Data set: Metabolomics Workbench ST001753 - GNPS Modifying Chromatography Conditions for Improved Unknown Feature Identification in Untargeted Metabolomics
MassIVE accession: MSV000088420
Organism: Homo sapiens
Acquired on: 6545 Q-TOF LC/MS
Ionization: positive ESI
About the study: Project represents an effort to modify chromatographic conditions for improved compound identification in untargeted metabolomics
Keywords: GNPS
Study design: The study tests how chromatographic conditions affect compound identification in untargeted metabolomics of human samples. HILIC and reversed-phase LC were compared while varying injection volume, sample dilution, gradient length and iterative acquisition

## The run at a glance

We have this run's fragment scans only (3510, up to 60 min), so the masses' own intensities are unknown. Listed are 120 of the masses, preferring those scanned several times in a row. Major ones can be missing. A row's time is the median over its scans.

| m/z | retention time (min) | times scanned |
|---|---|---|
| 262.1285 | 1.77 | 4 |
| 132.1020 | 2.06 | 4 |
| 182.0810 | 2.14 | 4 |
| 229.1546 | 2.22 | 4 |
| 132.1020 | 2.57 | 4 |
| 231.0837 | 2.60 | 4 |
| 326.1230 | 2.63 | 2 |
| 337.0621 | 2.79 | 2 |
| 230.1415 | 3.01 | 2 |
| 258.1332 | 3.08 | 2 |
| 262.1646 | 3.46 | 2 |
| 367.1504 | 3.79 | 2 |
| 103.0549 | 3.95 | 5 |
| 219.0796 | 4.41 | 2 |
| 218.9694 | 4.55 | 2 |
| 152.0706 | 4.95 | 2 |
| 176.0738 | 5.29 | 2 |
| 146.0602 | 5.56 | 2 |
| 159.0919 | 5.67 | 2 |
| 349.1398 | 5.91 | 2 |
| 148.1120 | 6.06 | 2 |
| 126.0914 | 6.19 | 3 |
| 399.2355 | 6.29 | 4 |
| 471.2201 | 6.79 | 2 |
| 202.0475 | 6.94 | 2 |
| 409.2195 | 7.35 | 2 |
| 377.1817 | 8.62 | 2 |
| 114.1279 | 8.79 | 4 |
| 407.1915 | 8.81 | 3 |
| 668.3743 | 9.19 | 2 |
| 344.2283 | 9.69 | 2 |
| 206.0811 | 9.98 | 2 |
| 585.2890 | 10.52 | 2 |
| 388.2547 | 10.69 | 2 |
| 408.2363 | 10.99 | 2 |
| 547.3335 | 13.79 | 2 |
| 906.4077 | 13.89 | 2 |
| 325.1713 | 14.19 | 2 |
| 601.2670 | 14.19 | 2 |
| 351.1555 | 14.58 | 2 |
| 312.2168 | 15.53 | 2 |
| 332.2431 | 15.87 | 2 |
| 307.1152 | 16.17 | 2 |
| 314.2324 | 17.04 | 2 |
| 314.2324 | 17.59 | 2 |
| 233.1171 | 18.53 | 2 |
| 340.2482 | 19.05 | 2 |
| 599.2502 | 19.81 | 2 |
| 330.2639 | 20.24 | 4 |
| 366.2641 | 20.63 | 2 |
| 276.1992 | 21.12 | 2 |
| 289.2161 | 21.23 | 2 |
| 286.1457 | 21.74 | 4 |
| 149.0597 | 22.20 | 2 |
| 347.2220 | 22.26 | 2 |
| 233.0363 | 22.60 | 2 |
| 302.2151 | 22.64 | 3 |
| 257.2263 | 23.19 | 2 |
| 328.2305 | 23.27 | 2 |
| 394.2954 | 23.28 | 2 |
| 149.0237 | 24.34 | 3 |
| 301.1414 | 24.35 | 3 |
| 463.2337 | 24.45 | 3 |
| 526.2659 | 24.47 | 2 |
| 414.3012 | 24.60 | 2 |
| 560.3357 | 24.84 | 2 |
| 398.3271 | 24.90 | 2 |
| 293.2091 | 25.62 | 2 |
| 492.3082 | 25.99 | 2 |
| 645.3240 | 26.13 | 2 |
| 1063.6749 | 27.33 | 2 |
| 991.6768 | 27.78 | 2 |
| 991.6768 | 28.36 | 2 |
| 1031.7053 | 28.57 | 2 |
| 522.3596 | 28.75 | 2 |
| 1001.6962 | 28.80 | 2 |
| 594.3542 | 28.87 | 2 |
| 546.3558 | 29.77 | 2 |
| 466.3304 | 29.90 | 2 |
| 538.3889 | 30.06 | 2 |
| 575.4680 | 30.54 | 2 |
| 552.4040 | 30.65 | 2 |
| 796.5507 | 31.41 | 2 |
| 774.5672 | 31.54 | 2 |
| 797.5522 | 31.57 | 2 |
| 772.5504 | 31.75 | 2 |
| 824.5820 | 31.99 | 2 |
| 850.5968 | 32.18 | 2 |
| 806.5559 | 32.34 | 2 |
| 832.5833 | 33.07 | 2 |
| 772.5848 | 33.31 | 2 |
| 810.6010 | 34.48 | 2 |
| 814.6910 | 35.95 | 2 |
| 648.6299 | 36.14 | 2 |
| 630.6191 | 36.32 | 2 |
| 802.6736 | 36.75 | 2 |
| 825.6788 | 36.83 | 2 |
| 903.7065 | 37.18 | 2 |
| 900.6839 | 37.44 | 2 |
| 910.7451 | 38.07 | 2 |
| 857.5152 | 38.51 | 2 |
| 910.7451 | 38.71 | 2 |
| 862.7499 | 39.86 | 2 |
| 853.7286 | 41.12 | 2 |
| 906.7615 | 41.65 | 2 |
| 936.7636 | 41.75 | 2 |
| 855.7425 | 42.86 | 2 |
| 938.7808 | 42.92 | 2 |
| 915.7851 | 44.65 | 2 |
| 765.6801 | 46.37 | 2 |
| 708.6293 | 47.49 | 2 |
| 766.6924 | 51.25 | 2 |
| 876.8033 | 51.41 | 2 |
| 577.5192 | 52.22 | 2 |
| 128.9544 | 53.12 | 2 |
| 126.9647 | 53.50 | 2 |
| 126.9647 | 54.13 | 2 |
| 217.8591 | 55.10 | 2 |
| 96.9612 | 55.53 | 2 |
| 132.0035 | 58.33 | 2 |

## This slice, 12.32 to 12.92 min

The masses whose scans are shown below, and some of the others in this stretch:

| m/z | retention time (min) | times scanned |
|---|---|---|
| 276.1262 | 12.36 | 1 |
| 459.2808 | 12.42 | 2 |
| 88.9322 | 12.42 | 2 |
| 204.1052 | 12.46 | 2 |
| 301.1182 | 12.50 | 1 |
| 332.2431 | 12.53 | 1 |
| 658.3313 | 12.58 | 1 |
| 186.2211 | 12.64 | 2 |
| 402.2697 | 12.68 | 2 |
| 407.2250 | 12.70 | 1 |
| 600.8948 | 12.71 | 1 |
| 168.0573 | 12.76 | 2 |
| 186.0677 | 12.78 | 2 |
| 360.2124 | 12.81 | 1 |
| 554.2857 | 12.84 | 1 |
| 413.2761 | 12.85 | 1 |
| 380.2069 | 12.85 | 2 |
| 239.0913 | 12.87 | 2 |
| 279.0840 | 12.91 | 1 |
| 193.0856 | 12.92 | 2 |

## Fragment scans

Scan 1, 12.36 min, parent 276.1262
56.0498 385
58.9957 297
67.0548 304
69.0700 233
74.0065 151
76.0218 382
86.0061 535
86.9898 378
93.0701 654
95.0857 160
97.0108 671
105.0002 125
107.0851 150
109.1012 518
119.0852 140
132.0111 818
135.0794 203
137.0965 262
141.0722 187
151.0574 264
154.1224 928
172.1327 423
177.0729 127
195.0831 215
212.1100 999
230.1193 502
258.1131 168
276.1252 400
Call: [M+H]+ of C12H21NO4S; best candidate, uncertain: 2-(7-carboxyheptyl)-1,3-thiazolidine-4-carboxylic acid, O=C(O)CCCCCCCC1NC(C(=O)O)CS1. (p = 0.68). Likely class: Carboxylic acids and derivatives.
Structure candidates for C12H21NO4S [M+H]+, most likely first: 68% 2-(7-carboxyheptyl)-1,3-thiazolidine-4-carboxylic acid, O=C(O)CCCCCCCC1NC(C(=O)O)CS1; 32% other
Peak formulas, by exact mass: 276.1252: C12H22NO4S+ precursor; 230.1193: C11H20NO2S+ (loss of CH2O2); 212.1100: C11H18NOS+ (loss of CH2O2 + H2O); 195.0831: C11H15OS+; 177.0729: C11H13S+; 172.1327: C9H18NO2+ (loss of C3H4O2S); 154.1224: C9H16NO+ (loss of C3H6O3S); 151.0574: C9H11S+; 141.0722: C8H13S+ (loss of C4H9NO4); 137.0965: C9H13O+ (loss of C3H9NO3S); 135.0794: C9H11O+; 132.0111: C4H6NO2S+ (loss of C8H16O2); 119.0852: C9H11+; 109.1012: C8H13+ (loss of C4H9NO4S); 107.0851: C8H11+ (loss of C4H11NO4S); 105.0002: C3H5O2S+ (loss of C9H17NO2); 97.0108: C5H5S+ (loss of C7H17NO4); 95.0857: C7H11+ (loss of C5H11NO4S); 93.0701: C7H9+ (loss of C5H13NO4S); 86.9898: C3H3OS+ (loss of C9H19NO3); 86.0061: C3H4NS+ (loss of C9H18O4); 76.0218: C2H6NS+; 74.0065: C2H4NS+; 69.0700: C5H9+; 67.0548: C5H7+; 58.9957: C2H3S+; 56.0498: C3H6N+

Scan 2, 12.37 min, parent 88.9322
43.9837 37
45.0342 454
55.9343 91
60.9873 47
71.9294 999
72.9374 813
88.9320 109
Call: Likely inorganic or metal-containing ion. (p = 0.80)

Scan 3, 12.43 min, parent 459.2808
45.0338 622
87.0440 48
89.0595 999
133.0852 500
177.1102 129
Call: Likely decaethylene glycol, OCCOCCOCCOCCOCCOCCOCCOCCOCCOCCO (C20H42O11, [M+H]+). (p = 0.81).
Structure candidates for C20H42O11 [M+H]+, most likely first: 81% decaethylene glycol, OCCOCCOCCOCCOCCOCCOCCOCCOCCOCCO; 19% other
Peak formulas, by exact mass: 133.0852: C6H13O3+; 89.0595: C4H9O2+; 87.0440: C4H7O2+; 45.0338: C2H5O+

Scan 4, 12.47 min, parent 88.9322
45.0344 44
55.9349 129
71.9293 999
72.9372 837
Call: Likely inorganic or metal-containing ion. (p = 0.80)

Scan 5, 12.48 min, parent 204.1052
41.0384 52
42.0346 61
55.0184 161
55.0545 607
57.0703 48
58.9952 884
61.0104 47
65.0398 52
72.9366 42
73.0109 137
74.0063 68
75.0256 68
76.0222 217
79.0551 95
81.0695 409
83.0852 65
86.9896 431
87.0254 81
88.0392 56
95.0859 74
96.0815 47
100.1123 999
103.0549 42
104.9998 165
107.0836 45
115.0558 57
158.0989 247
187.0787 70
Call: Ion C9H18NO2S+, likely [M+H]+ of C9H17NO2S; structure open. (p = 0.96).
Structure candidates for C9H17NO2S [M+H]+, most likely first: 27% 2-pentyl-1,3-thiazolidine-4-carboxylic acid, CCCCCC1NC(C(=O)O)CS1; 12% 2-pentan-2-yl-1,3-thiazolidine-4-carboxylic acid, CCCC(C)C1NC(C(=O)O)CS1; 4% CC(C)CCC1NC(C(=O)O)CS1 (in silico); 3% CCC(C)CC1NC(C(=O)O)CS1 (in silico); 54% other
Peak formulas, by exact mass: 187.0787: C9H15O2S+ (loss of NH3); 158.0989: C8H16NS+ (loss of CH2O2); 104.9998: C3H5O2S+ (loss of C6H13N); 103.0549: C8H7+; 100.1123: C6H14N+ (loss of C3H4O2S); 96.0815: C6H10N+ (loss of C3H8O2S); 95.0859: C7H11+ (loss of C2H7NO2S); 88.0392: C3H6NO2+ (loss of C6H12S); 87.0254: C4H7S+ (loss of C5H11NO2); 86.9896: C3H3OS+ (loss of C6H15NO); 83.0852: C6H11+ (loss of C3H7NO2S); 81.0695: C6H9+ (loss of C3H9NO2S); 79.0551: C6H7+; 76.0222: C2H6NS+ (loss of C7H12O2); 75.0256: C3H7S+ (loss of C6H11NO2); 74.0063: C2H4NS+ (loss of C7H14O2); 73.0109: C3H5S+ (loss of C6H13NO2); 61.0104: C2H5S+ (loss of C7H13NO2); 58.9952: C2H3S+ (loss of C7H15NO2); 57.0703: C4H9+ (loss of C5H9NO2S); 55.0545: C4H7+ (loss of C5H11NO2S); 55.0184: C3H3O+ (loss of C6H15NOS); 42.0346: C2H4N+ (loss of C7H14O2S); 41.0384: C3H5+ (loss of C6H13NO2S)

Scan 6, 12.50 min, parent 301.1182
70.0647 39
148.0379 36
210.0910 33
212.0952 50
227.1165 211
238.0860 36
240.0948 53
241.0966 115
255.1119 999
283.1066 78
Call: Ion C16H17N2O4+, likely [M+H]+ of C16H16N2O4; structure open. (p = 0.82).
Structure candidates for C16H16N2O4 [M+H]+, most likely first: 5% C=CC1=C(C)C(=CC2=C(C)C(=CCC(=O)O)C(=O)N2)NC1=O (in silico); 5% C=CC1=C(C)C(=O)NC1=CC1=C(C)C(=CCC(=O)O)C(=O)N1 (in silico); 90% other
Peak formulas, by exact mass: 283.1066: C16H15N2O3+ (loss of H2O); 255.1119: C15H15N2O2+ (loss of CH2O2); 241.0966: C14H13N2O2+ (loss of C2H4O2); 227.1165: C14H15N2O+ (loss of C2H2O3)

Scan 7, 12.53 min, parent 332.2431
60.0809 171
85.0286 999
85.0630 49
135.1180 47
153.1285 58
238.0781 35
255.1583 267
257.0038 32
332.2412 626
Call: CAR 10:0;O, C17H33NO5, [M+H]+; acylcarnitine by its class-specific fragments. The places of the oxygens and of any double bond are not determined.
Peak formulas, by exact mass: 332.2412: C17H34NO5+ precursor; 255.1583: C14H23O4+; 85.0286: C4H5O2+; 60.0809: C3H10N+

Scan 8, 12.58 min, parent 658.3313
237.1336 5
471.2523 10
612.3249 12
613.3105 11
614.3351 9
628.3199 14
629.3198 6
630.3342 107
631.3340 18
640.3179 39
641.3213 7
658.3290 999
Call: Losses from the precursor: H2O to 640.3179, CO to 630.3342, CH2O to 628.3199, CH2O2 to 612.3249. Ranked ion formulas (unconfirmed): C38H45FN3O6+ 0.46. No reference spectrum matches.

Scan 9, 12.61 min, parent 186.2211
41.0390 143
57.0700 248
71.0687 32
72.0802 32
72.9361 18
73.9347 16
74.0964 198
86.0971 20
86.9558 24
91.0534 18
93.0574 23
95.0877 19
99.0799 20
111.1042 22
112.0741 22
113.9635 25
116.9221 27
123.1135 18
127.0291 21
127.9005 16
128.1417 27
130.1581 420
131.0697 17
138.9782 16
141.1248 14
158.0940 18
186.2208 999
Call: Ion formula C12H28N+; adduct and structure open. (p = 1.00).
Peak formulas, by exact mass: 186.2208: C12H28N+ precursor; 130.1581: C8H20N+ (loss of C4H8); 86.0971: C5H12N+ (loss of C7H16); 74.0964: C4H12N+ (loss of C8H16); 72.0802: C4H10N+ (loss of C8H18); 57.0700: C4H9+ (loss of C8H19N); 41.0390: C3H5+

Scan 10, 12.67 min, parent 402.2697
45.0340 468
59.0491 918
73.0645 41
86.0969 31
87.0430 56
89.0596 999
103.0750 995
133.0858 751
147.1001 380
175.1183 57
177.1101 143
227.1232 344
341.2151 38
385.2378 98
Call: [M+NH4]+ of C17H36O9; best candidate, uncertain: COCCOCCOCCOCCOCCOCCOCCOCCO. (p = 0.68).
Structure candidates for C17H36O9 [M+NH4]+, most likely first: 68% COCCOCCOCCOCCOCCOCCOCCOCCO; 32% other
Peak formulas, by exact mass: 133.0858: C6H13O3+; 103.0750: C5H11O2+; 89.0596: C4H9O2+; 87.0430: C4H7O2+; 73.0645: C4H9O+; 59.0491: C3H7O+; 45.0340: C2H5O+

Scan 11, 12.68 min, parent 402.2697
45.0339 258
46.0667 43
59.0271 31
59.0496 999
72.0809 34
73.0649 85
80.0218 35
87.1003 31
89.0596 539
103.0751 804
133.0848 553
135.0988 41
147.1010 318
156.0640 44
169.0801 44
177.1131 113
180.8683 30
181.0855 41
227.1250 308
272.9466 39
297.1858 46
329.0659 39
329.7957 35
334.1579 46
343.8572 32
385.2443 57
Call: [M+NH4]+ of C17H36O9; best candidate, uncertain: COCCOCCOCCOCCOCCOCCOCCOCCO. (p = 0.66).
Structure candidates for C17H36O9 [M+NH4]+, most likely first: 66% COCCOCCOCCOCCOCCOCCOCCOCCO; 34% other
Peak formulas, by exact mass: 385.2443: C17H37O9+ (loss of NH3); 181.0855: C10H13O3+; 147.1010: C7H15O3+; 133.0848: C6H13O3+; 103.0751: C5H11O2+; 89.0596: C4H9O2+; 73.0649: C4H9O+; 59.0496: C3H7O+; 45.0339: C2H5O+

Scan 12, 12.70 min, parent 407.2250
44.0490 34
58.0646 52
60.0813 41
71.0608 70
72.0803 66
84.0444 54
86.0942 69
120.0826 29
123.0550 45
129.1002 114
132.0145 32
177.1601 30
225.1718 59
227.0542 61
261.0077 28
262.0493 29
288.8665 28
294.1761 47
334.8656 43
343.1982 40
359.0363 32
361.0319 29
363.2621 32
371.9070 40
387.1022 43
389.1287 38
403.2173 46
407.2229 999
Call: Elutes with scan 10, and the two masses fit one molecule, C17H36O9, as [M+NH4]+ there and [M+Na]+ here. From this scan alone: Small ions: 84.0444 C4H6NO+, 72.0803 C4H10N+, 71.0608 C3H7N2+, 60.0813 C3H10N+, 58.0646 C3H8N+, 44.0490 C2H6N+. Possible markers: 84.0444 (glutamate or glutamine fragment). Formula: undetermined. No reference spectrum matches.

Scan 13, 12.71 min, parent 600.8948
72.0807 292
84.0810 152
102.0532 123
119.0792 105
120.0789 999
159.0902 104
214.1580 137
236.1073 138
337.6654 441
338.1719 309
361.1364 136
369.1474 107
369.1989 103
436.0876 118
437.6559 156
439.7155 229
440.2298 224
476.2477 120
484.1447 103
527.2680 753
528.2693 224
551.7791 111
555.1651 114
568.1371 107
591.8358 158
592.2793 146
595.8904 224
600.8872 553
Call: Small ions: 84.0810 C5H10N+, 72.0807 C4H10N+. Possible markers: 84.0810 (lysine or pipecolate immonium). Formula: undetermined. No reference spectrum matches.

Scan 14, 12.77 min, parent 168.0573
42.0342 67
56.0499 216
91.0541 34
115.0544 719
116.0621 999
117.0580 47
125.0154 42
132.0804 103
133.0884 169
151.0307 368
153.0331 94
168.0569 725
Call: Ion formula C9H11ClN+; adduct and structure open. (p = 1.00).
Peak formulas, by exact mass: 168.0569: C9H11ClN+ precursor; 151.0307: C9H8Cl+ (loss of NH3); 132.0804: C9H10N+ (loss of HCl); 125.0154: C7H6Cl+ (loss of C2H5N); 116.0621: C9H8+•; 56.0499: C3H6N+ (loss of C6H5Cl); 42.0342: C2H4N+ (loss of C7H7Cl)

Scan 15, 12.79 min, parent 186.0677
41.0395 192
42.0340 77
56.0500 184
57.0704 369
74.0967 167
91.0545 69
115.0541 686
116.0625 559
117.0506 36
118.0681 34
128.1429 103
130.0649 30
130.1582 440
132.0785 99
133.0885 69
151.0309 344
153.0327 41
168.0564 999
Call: Ion C9H13ClNO+, likely [M+H]+ of C9H12ClNO; structure open. (p = 0.94).
Structure candidates for C9H12ClNO [M+H]+, most likely first: 8% 2-amino-1-(4-chlorophenyl)propan-1-ol, CC(N)C(O)c1ccc(Cl)cc1; 5% 2-amino-1-(3-chlorophenyl)propan-1-ol, CC(N)C(O)c1cccc(Cl)c1; 87% other
Peak formulas, by exact mass: 168.0564: C9H11ClN+ (loss of H2O); 151.0309: C9H8Cl+ (loss of H2O + NH3); 116.0625: C9H8+•; 91.0545: C7H7+ (loss of C2H6ClNO); 57.0704: C4H9+ (loss of C5H4ClNO); 56.0500: C3H6N+ (loss of C6H7ClO); 42.0340: C2H4N+ (loss of C7H9ClO); 41.0395: C3H5+ (loss of C6H8ClNO)

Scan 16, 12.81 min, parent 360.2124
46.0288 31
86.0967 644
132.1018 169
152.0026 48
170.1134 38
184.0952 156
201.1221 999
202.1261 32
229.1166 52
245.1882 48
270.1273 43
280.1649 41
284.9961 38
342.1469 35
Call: [M+H]+ of C16H29N3O6; a weak lead is Asp-Leu-Ile, CCC(C)C(NC(=O)C(CC(C)C)NC(=O)C(N)CC(=O)O)C(=O)O or something close to it. (p = 0.51).
Peak formulas, by exact mass: 280.1649: C14H22N3O3+; 229.1166: C10H17N2O4+ (loss of C6H13NO2); 201.1221: C9H17N2O3+ (loss of C7H13NO3); 132.1018: C6H14NO2+; 86.0967: C5H12N+

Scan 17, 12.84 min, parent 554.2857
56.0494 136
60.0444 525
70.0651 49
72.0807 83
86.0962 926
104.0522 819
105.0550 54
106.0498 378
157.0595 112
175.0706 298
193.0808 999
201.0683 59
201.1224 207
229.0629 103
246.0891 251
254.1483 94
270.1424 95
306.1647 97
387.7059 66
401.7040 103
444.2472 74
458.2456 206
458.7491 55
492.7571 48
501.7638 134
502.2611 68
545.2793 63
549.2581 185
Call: Small ions: 106.0498 C3H8NO3+, 86.0962 C5H12N+, 72.0807 C4H10N+, 60.0444 C2H6NO+, 56.0494 C3H6N+. Possible markers: 86.0962 (leucine or isoleucine immonium). Formula: undetermined. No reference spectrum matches.

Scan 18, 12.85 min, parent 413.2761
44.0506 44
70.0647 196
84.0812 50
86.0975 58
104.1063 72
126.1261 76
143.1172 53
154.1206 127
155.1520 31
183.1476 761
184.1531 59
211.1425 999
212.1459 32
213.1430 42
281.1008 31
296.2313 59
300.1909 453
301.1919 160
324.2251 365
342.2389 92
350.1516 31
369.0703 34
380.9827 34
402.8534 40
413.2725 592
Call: Ion C20H37N4O5+, likely [M+H]+ of C20H36N4O5; structure open. (p = 0.95).
Structure candidates for C20H36N4O5 [M+H]+, most likely first: 4% CCC(C)C(NC(=O)C1CCCN1C(=O)C(N)CC(C)C)C(=O)NC(C)C(=O)O (in silico); 4% CCC(C)C(N)C(=O)N1CCCC1C(=O)NC(C(=O)NC(C)C(=O)O)C(C)CC (in silico); 4% CC(C)CC(N)C(=O)N1CCCC1C(=O)NC(CC(C)C)C(=O)NC(C)C(=O)O (in silico); 88% other
Peak formulas, by exact mass: 413.2725: C20H37N4O5+ precursor; 342.2389: C17H32N3O4+ (loss of C3H5NO); 300.1909: C14H26N3O4+ (loss of C6H11NO); 296.2313: C16H30N3O2+ (loss of C4H7NO3); 211.1425: C11H19N2O2+; 183.1476: C10H19N2O+; 143.1172: C7H15N2O+; 104.1063: C5H14NO+; 84.0812: C5H10N+; 70.0647: C4H8N+

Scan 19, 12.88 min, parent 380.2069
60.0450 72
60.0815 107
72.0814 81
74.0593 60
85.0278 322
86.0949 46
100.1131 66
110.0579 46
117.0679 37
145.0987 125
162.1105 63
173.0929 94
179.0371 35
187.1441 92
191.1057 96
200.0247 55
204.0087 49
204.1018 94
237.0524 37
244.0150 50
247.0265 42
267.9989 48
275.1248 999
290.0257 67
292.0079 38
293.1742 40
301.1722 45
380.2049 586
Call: Ion formula C20H30NO6+; adduct and structure open. This scan alone may not settle the call. Some main peaks are unassigned, so the spectrum may be mixed.

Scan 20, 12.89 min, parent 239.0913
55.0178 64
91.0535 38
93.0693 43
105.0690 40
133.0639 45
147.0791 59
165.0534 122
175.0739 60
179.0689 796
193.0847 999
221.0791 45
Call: Ion C12H15O5+, likely [M+H]+ of C12H14O5; structure open. (p = 0.80).
Structure candidates for C12H14O5 [M+H]+, most likely first: 23% 3-carboxy-4-methyl-5-propylene-2-furanpropanoic acid, CC=Cc1oc(CCC(=O)O)c(C(=O)O)c1C; 5% 3,4-dimethyl-5-carboxyethyl-2-furanacrylic acid, Cc1c(C=CC(=O)O)oc(CCC(=O)O)c1C; 72% other
Peak formulas, by exact mass: 221.0791: C12H13O4+ (loss of H2O); 193.0847: C11H13O3+ (loss of CH2O2); 179.0689: C10H11O3+ (loss of C2H4O2); 165.0534: C9H9O3+ (loss of C3H6O2); 147.0791: C10H11O+ (loss of C2H4O4); 133.0639: C9H9O+ (loss of C3H6O4); 105.0690: C8H9+ (loss of C4H6O5); 93.0693: C7H9+ (loss of C5H6O5); 55.0178: C3H3O+ (loss of C9H12O4)

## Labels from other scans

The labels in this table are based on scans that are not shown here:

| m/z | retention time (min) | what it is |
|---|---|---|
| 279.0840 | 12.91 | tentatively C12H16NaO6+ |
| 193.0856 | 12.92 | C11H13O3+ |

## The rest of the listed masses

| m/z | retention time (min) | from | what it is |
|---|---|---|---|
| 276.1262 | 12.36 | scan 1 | tentatively 2-(7-carboxyheptyl)-1,3-thiazolidine-4-carboxylic acid, C12H21NO4S [M+H]+ |
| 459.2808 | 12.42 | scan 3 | likely decaethylene glycol, C20H42O11 [M+H]+, usually a lab contaminant |
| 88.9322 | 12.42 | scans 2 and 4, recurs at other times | probably an inorganic or metal-containing ion (perhaps background, or a peak's tail) |
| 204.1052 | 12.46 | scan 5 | probably C9H17NO2S [M+H]+ |
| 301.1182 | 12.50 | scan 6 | probably C16H16N2O4 [M+H]+ |
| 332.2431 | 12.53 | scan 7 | CAR 10:0;O, C17H33NO5 [M+H]+ |
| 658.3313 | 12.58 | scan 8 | unknown |
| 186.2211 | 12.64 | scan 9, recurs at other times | C12H28N+ (perhaps background, or a peak's tail) |
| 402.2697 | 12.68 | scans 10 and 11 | tentatively COCCOCCOCCOCCOCCOCCOCCOCCO, C17H36O9 [M+NH4]+, usually a lab contaminant |
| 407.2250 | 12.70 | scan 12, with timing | probably [M+Na]+ of the molecule that gives 402.2697 (tentatively COCCOCCOCCOCCOCCOCCOCCOCCO), usually a lab contaminant |
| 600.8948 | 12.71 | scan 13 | unknown |
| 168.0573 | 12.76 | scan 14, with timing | probably [M+H-H2O]+ of the molecule that gives 186.0677 (C9H12ClNO) |
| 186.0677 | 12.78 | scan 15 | probably C9H12ClNO [M+H]+ |
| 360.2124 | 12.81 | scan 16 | tentatively Asp-Leu-Ile or an isomer, C16H29N3O6 [M+H]+ |
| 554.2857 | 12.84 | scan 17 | unknown |
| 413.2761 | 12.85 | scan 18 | probably C20H36N4O5 [M+H]+ |
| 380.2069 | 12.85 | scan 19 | probably C20H30NO6+ (the spectrum may be mixed) |
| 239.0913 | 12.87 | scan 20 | probably C12H14O5 [M+H]+ |

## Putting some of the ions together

- At 12.68 min, 2 masses probably come from one molecule, tentatively COCCOCCOCCOCCOCCOCCOCCOCCO (C17H36O9), usually a lab contaminant: 402.2697 [M+NH4]+ and 407.2250 [M+Na]+.
- At 12.78 min, 2 masses probably come from one molecule, C9H12ClNO: 186.0677 [M+H]+ and 168.0573 [M+H-H2O]+.